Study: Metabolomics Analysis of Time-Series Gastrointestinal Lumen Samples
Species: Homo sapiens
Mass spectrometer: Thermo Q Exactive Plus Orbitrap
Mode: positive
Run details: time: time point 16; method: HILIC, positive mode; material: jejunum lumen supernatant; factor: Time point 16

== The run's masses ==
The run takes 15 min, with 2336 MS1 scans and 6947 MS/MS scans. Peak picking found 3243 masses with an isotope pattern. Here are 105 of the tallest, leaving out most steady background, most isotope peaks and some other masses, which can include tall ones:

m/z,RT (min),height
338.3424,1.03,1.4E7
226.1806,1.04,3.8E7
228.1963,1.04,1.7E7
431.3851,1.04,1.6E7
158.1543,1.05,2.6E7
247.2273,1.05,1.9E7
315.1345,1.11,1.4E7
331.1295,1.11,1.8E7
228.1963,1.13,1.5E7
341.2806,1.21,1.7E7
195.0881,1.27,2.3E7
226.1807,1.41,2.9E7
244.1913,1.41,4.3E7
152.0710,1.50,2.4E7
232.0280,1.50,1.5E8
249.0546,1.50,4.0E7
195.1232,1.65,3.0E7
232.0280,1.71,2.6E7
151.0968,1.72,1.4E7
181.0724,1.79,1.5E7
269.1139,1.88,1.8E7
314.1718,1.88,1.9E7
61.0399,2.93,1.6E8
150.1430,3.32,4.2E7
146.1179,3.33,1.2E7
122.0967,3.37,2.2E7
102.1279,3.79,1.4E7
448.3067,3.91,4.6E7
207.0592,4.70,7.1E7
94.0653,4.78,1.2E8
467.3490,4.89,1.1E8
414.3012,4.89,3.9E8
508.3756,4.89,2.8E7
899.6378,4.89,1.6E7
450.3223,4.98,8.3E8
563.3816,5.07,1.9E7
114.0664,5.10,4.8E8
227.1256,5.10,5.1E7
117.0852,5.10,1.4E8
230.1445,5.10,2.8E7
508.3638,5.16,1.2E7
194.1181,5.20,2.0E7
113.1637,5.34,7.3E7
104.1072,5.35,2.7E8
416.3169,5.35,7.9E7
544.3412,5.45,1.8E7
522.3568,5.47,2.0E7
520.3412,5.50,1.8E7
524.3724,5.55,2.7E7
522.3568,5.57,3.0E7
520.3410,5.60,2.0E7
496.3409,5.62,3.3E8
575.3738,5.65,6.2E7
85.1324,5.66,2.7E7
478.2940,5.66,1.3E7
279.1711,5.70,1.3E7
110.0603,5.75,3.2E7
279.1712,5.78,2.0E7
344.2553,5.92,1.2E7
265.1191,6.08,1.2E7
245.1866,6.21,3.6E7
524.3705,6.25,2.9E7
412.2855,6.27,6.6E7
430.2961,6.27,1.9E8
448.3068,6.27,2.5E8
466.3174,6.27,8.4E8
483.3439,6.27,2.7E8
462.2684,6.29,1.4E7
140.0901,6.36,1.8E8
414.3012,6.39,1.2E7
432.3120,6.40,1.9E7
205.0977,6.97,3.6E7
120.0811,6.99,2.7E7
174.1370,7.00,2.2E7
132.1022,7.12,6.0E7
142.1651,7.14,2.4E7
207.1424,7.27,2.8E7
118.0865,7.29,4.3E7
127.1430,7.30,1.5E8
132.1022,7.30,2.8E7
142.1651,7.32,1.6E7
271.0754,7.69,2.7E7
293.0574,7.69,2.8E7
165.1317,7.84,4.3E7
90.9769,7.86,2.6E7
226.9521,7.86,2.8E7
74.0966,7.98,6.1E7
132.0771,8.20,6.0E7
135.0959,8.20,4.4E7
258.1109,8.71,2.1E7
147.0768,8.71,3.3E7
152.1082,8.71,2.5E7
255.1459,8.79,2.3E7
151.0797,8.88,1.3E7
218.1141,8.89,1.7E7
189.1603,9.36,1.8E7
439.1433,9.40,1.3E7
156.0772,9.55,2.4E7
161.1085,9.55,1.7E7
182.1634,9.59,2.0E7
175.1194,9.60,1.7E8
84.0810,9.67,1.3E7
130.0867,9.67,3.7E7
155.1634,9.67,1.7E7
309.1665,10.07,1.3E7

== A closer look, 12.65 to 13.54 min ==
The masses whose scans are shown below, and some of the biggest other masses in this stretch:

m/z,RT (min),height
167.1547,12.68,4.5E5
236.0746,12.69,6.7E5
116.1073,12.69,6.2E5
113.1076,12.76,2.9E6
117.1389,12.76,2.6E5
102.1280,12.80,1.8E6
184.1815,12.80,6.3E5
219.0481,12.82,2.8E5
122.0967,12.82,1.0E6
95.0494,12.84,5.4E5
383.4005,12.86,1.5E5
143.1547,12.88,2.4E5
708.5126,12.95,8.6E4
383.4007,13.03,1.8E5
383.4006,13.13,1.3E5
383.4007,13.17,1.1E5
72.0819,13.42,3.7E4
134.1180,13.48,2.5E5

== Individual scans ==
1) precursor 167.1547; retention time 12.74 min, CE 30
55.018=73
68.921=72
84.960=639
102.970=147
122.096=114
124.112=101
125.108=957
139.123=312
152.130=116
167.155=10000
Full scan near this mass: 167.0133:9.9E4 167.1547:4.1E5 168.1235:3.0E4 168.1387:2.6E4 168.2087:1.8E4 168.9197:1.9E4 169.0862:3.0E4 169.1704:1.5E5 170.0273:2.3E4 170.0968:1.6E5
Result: Ion formula C10H19N2+; adduct and structure open.
Assigned peaks: m/z 167.155 C10H19N2+ (precursor) | m/z 139.123 C8H15N2+ (loss of C2H4) | m/z 125.108 C7H13N2+ (loss of C3H6) | m/z 124.112 C8H14N+ (loss of C2H5N) | m/z 122.096 C8H12N+ (loss of C2H7N)

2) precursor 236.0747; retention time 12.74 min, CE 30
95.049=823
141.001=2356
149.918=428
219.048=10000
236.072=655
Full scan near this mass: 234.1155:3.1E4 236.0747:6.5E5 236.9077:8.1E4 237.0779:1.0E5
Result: Diphenylsulfone, O=S(=O)(c1ccccc1)c1ccccc1; C12H10O2S, [M+NH4]+. No standard was run. Likely class: Benzene and substituted derivatives.
Ranked candidates for C12H10O2S [M+NH4]+: Diphenylsulfone, O=S(=O)(c1ccccc1)c1ccccc1 (0.95) | none of these (0.05)
Assigned peaks: m/z 236.072 C12H14NO2S+ (precursor) | m/z 219.048 C12H11O2S+ (loss of NH3) | m/z 141.001 C6H5O2S+ (*S(=O)(=O)c1ccccc1) | m/z 95.049 C6H7O+

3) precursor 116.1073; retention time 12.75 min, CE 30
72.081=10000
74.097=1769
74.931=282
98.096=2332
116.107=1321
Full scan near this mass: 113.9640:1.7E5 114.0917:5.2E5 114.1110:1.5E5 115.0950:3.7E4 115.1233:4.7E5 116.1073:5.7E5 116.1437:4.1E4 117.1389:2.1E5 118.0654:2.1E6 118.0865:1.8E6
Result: Ion formula C6H14NO+; adduct and structure open.
Assigned peaks: m/z 116.107 C6H14NO+ (precursor) | m/z 98.096 C6H12N+ (loss of H2O) | m/z 74.097 C4H12N+ (loss of C2H2O) | m/z 72.081 C4H10N+ (loss of C2H4O)

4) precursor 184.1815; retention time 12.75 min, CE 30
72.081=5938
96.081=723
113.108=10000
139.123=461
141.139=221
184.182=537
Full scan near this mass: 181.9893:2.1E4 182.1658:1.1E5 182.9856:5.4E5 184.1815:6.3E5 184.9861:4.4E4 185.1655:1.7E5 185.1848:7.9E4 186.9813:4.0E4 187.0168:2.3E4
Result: Ion formula C10H22N3+; adduct and structure open.
Assigned peaks: m/z 184.182 C10H22N3+ (precursor) | m/z 139.123 C8H15N2+ (loss of C2H7N) | m/z 113.108 C6H13N2+ (loss of C4H9N) | m/z 96.081 C6H10N+ (loss of C4H12N2) | m/z 72.081 C4H10N+

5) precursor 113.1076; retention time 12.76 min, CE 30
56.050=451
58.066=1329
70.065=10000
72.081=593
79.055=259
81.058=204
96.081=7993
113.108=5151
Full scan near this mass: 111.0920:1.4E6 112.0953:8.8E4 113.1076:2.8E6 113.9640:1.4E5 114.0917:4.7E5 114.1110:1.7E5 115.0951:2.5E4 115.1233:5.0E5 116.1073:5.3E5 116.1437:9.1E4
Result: Ion formula C6H13N2+; adduct and structure open.
Assigned peaks: m/z 113.108 C6H13N2+ (precursor) | m/z 96.081 C6H10N+ (loss of NH3) | m/z 72.081 C4H10N+ (loss of C2H3N) | m/z 70.065 C4H8N+ (loss of C2H5N) | m/z 58.066 C3H8N+ (loss of C3H5N) | m/z 56.050 C3H6N+ (loss of C3H7N)

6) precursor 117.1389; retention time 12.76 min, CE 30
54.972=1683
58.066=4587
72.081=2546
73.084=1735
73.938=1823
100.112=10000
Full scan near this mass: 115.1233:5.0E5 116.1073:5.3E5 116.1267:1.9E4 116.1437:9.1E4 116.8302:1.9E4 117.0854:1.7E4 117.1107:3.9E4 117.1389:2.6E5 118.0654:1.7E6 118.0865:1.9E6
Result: C6H17N2+; most likely C6H16N2 as [M+H]+. No structure assigned. Likely class: Organonitrogen compounds.
Assigned peaks: m/z 100.112 C6H14N+ (loss of NH3) | m/z 72.081 C4H10N+ (loss of C2H7N) | m/z 58.066 C3H8N+ (loss of C3H9N)

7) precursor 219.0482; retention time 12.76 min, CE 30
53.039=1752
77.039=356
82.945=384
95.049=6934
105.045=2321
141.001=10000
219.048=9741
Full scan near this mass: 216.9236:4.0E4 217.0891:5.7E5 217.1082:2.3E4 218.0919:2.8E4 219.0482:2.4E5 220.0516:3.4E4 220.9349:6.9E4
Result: C12H11O2S+; most likely C12H10O2S as [M+H]+. No structure assigned. Likely class: Benzene and substituted derivatives.
Ranked candidates for C12H10O2S [M+H]+: Diphenylsulfone, O=S(=O)(c1ccccc1)c1ccccc1 (0.47) | none of these (0.53)
Assigned peaks: m/z 219.048 C12H11O2S+ (precursor) | m/z 141.001 C6H5O2S+ (loss of C6H6) | m/z 95.049 C6H7O+ | m/z 53.039 C4H5+

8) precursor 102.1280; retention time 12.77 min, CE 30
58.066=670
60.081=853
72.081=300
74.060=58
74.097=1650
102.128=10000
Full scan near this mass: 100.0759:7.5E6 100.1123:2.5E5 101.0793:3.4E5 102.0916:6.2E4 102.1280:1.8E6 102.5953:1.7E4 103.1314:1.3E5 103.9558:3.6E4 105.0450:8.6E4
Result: Ion formula C6H16N+; adduct and structure open. Likely class: Organonitrogen compounds.
Assigned peaks: m/z 102.128 C6H16N+ (precursor) | m/z 74.097 C4H12N+ (loss of C2H4) | m/z 72.081 C4H10N+ (loss of C2H6) | m/z 60.081 C3H10N+ (loss of C3H6) | m/z 58.066 C3H8N+ (loss of C3H8)

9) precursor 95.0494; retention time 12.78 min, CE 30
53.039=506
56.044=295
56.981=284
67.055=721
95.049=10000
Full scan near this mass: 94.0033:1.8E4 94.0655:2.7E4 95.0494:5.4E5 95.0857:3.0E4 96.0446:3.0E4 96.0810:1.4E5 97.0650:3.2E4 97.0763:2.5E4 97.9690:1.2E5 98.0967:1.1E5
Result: Ion formula C6H7O+; adduct and structure open.
Ranked candidates: 2-(2-methylidenecyclopropylidene)acetaldehyde, C=C1CC1=CC=O as [M+H]+ (0.14) | 5-Methylfurfuryl alcohol, Cc1ccc(CO)o1 as [M+H-H2O]+ (0.05) | none of these (0.81)
Assigned peaks: m/z 95.049 C6H7O+ (precursor) | m/z 67.055 C5H7+ (loss of CO) | m/z 53.039 C4H5+ (loss of C2H2O)

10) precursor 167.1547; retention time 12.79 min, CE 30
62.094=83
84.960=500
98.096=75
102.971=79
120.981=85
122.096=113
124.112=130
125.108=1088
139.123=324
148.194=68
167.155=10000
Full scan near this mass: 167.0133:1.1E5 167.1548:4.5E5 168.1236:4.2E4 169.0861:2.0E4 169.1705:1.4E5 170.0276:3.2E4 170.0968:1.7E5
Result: Ion formula C10H19N2+; adduct and structure open.
Assigned peaks: m/z 167.155 C10H19N2+ (precursor) | m/z 139.123 C8H15N2+ (loss of C2H4) | m/z 125.108 C7H13N2+ (loss of C3H6) | m/z 124.112 C8H14N+ (loss of C2H5N) | m/z 122.096 C8H12N+ (loss of C2H7N) | m/z 98.096 C6H12N+ (loss of C4H7N)

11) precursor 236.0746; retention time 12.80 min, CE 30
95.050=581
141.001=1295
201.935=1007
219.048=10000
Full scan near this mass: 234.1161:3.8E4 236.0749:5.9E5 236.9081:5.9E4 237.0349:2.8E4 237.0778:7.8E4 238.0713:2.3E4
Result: Diphenylsulfone, O=S(=O)(c1ccccc1)c1ccccc1; C12H10O2S, [M+NH4]+. No standard was run. Likely class: Benzene and substituted derivatives.
Ranked candidates for C12H10O2S [M+NH4]+: Diphenylsulfone, O=S(=O)(c1ccccc1)c1ccccc1 (0.95) | none of these (0.05)
Assigned peaks: m/z 219.048 C12H11O2S+ (loss of NH3) | m/z 141.001 C6H5O2S+ (*S(=O)(=O)c1ccccc1) | m/z 95.050 C6H7O+

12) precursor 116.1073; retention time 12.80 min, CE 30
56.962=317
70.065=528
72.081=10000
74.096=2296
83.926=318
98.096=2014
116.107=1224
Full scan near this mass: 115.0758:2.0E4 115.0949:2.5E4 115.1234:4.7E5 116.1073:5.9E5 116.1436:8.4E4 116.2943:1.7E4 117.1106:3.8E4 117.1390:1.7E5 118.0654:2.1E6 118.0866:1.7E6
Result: Ion formula C6H14NO+; adduct and structure open.
Assigned peaks: m/z 116.107 C6H14NO+ (precursor) | m/z 98.096 C6H12N+ (loss of H2O) | m/z 74.096 C4H12N+ (loss of C2H2O) | m/z 72.081 C4H10N+ (loss of C2H4O) | m/z 70.065 C4H8N+ (loss of C2H6O)

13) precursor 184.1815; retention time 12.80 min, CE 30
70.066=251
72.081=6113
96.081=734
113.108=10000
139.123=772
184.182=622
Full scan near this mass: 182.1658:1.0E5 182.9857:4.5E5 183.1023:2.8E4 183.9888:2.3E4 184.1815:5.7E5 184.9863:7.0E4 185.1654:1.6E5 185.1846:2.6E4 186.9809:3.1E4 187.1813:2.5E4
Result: Ion formula C10H22N3+; adduct and structure open.
Assigned peaks: m/z 184.182 C10H22N3+ (precursor) | m/z 139.123 C8H15N2+ (loss of C2H7N) | m/z 113.108 C6H13N2+ (loss of C4H9N) | m/z 96.081 C6H10N+ (loss of C4H12N2) | m/z 72.081 C4H10N+

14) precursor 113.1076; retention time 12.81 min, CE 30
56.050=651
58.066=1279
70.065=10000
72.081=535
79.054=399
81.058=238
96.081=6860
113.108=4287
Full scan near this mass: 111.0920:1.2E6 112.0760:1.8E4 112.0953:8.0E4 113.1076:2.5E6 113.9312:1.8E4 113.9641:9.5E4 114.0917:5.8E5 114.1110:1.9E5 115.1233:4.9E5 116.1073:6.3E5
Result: Ion formula C6H13N2+; adduct and structure open.
Assigned peaks: m/z 113.108 C6H13N2+ (precursor) | m/z 96.081 C6H10N+ (loss of NH3) | m/z 72.081 C4H10N+ (loss of C2H3N) | m/z 70.065 C4H8N+ (loss of C2H5N) | m/z 58.066 C3H8N+ (loss of C3H5N) | m/z 56.050 C3H6N+ (loss of C3H7N)

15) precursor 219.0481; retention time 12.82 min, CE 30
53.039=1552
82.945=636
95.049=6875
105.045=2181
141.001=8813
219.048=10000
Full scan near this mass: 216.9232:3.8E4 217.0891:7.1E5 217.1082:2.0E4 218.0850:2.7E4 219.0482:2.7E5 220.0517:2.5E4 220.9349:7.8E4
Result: C12H11O2S+; most likely C12H10O2S as [M+H]+. No structure assigned. Likely class: Benzene and substituted derivatives.
Ranked candidates for C12H10O2S [M+H]+: Diphenylsulfone, O=S(=O)(c1ccccc1)c1ccccc1 (0.47) | none of these (0.53)
Assigned peaks: m/z 219.048 C12H11O2S+ (precursor) | m/z 141.001 C6H5O2S+ (loss of C6H6) | m/z 95.049 C6H7O+ | m/z 53.039 C4H5+

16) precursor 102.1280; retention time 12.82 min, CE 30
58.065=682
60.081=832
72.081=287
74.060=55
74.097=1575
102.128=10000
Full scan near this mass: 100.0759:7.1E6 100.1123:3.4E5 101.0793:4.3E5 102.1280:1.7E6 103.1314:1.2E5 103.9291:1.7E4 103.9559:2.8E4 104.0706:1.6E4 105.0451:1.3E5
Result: Ion formula C6H16N+; adduct and structure open. Likely class: Organonitrogen compounds.
Assigned peaks: m/z 102.128 C6H16N+ (precursor) | m/z 74.097 C4H12N+ (loss of C2H4) | m/z 72.081 C4H10N+ (loss of C2H6) | m/z 60.081 C3H10N+ (loss of C3H6) | m/z 58.065 C3H8N+ (loss of C3H8)

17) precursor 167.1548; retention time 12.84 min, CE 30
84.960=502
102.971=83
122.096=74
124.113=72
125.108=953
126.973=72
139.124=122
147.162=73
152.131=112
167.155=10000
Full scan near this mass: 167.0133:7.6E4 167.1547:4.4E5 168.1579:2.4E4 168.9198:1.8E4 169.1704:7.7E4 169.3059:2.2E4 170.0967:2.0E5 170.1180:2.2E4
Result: Ion formula C10H19N2+; adduct and structure open.
Assigned peaks: m/z 167.155 C10H19N2+ (precursor) | m/z 139.124 C8H15N2+ (loss of C2H4) | m/z 125.108 C7H13N2+ (loss of C3H6) | m/z 124.113 C8H14N+ (loss of C2H5N) | m/z 122.096 C8H12N+ (loss of C2H7N)

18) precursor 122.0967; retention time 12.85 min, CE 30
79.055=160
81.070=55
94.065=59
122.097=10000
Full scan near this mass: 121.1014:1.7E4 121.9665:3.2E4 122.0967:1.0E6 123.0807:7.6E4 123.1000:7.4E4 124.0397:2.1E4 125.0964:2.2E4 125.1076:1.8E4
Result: Ion formula C8H12N+; adduct and structure open.
Assigned peaks: m/z 122.097 C8H12N+ (precursor) | m/z 94.065 C6H8N+ (loss of C2H4) | m/z 81.070 C6H9+ (loss of C2H3N) | m/z 79.055 C6H7+ (loss of C2H5N)

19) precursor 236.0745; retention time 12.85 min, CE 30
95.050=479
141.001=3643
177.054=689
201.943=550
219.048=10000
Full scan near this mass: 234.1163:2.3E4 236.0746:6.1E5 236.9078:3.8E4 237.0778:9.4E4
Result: Diphenylsulfone, O=S(=O)(c1ccccc1)c1ccccc1; C12H10O2S, [M+NH4]+. No standard was run. Likely class: Benzene and substituted derivatives.
Ranked candidates for C12H10O2S [M+NH4]+: Diphenylsulfone, O=S(=O)(c1ccccc1)c1ccccc1 (0.95) | none of these (0.05)
Assigned peaks: m/z 219.048 C12H11O2S+ (loss of NH3) | m/z 141.001 C6H5O2S+ (*S(=O)(=O)c1ccccc1) | m/z 95.050 C6H7O+

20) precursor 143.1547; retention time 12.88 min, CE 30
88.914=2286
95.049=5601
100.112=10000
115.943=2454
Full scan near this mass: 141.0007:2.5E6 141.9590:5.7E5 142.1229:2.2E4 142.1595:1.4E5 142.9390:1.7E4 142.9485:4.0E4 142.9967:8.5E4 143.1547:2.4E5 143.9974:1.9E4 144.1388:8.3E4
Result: C8H19N2+; most likely C8H18N2 as [M+H]+. No structure assigned. Some main peaks are unassigned, so the spectrum may be mixed.

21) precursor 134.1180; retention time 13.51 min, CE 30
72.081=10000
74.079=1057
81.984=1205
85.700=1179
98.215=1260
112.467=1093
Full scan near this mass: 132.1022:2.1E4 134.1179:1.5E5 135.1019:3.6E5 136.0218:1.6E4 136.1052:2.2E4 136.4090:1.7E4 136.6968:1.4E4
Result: C6H16NO2+; most likely C6H15NO2 as [M+H]+. No structure assigned.
Ranked candidates for C6H15NO2 [M+H]+: 2-(2-(Dimethylamino)ethoxy)ethanol, CN(C)CCOCCO (0.16) | 2-(3-amino-2-methylpropoxy)ethanol, CC(CN)COCCO (0.04) | none of these (0.80)
Assigned peaks: m/z 72.081 C4H10N+ (loss of C2H6O2)

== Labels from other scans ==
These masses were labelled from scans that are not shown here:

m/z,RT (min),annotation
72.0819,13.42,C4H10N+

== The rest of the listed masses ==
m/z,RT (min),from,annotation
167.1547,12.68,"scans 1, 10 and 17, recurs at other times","C10H19N2+ (perhaps background, or a peak's tail)"
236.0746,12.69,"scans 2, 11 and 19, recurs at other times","Diphenylsulfone, C12H10O2S [M+NH4]+, usually a lab contaminant (perhaps background, or a peak's tail)"
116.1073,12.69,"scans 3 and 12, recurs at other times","C6H14NO+ (perhaps background, or a peak's tail)"
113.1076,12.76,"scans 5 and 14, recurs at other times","C6H13N2+ (perhaps background, or a peak's tail)"
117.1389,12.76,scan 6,probably C6H16N2 [M+H]+
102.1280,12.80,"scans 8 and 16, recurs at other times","C6H16N+ (perhaps background, or a peak's tail)"
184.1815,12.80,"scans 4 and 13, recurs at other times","C10H22N3+ (perhaps background, or a peak's tail)"
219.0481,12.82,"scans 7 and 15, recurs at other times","probably C12H10O2S [M+H]+ (perhaps background, or a peak's tail)"
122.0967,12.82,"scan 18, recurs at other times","C8H12N+ (perhaps background, or a peak's tail)"
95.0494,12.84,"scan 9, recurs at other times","C6H7O+ (perhaps background, or a peak's tail)"
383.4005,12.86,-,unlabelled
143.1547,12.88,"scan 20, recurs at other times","probably C8H18N2 [M+H]+ (the spectrum may be mixed) (perhaps background, or a peak's tail)"
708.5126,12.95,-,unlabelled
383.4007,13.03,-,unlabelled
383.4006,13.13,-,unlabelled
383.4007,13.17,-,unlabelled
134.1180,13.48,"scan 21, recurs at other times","probably C6H15NO2 [M+H]+ (perhaps background, or a peak's tail)"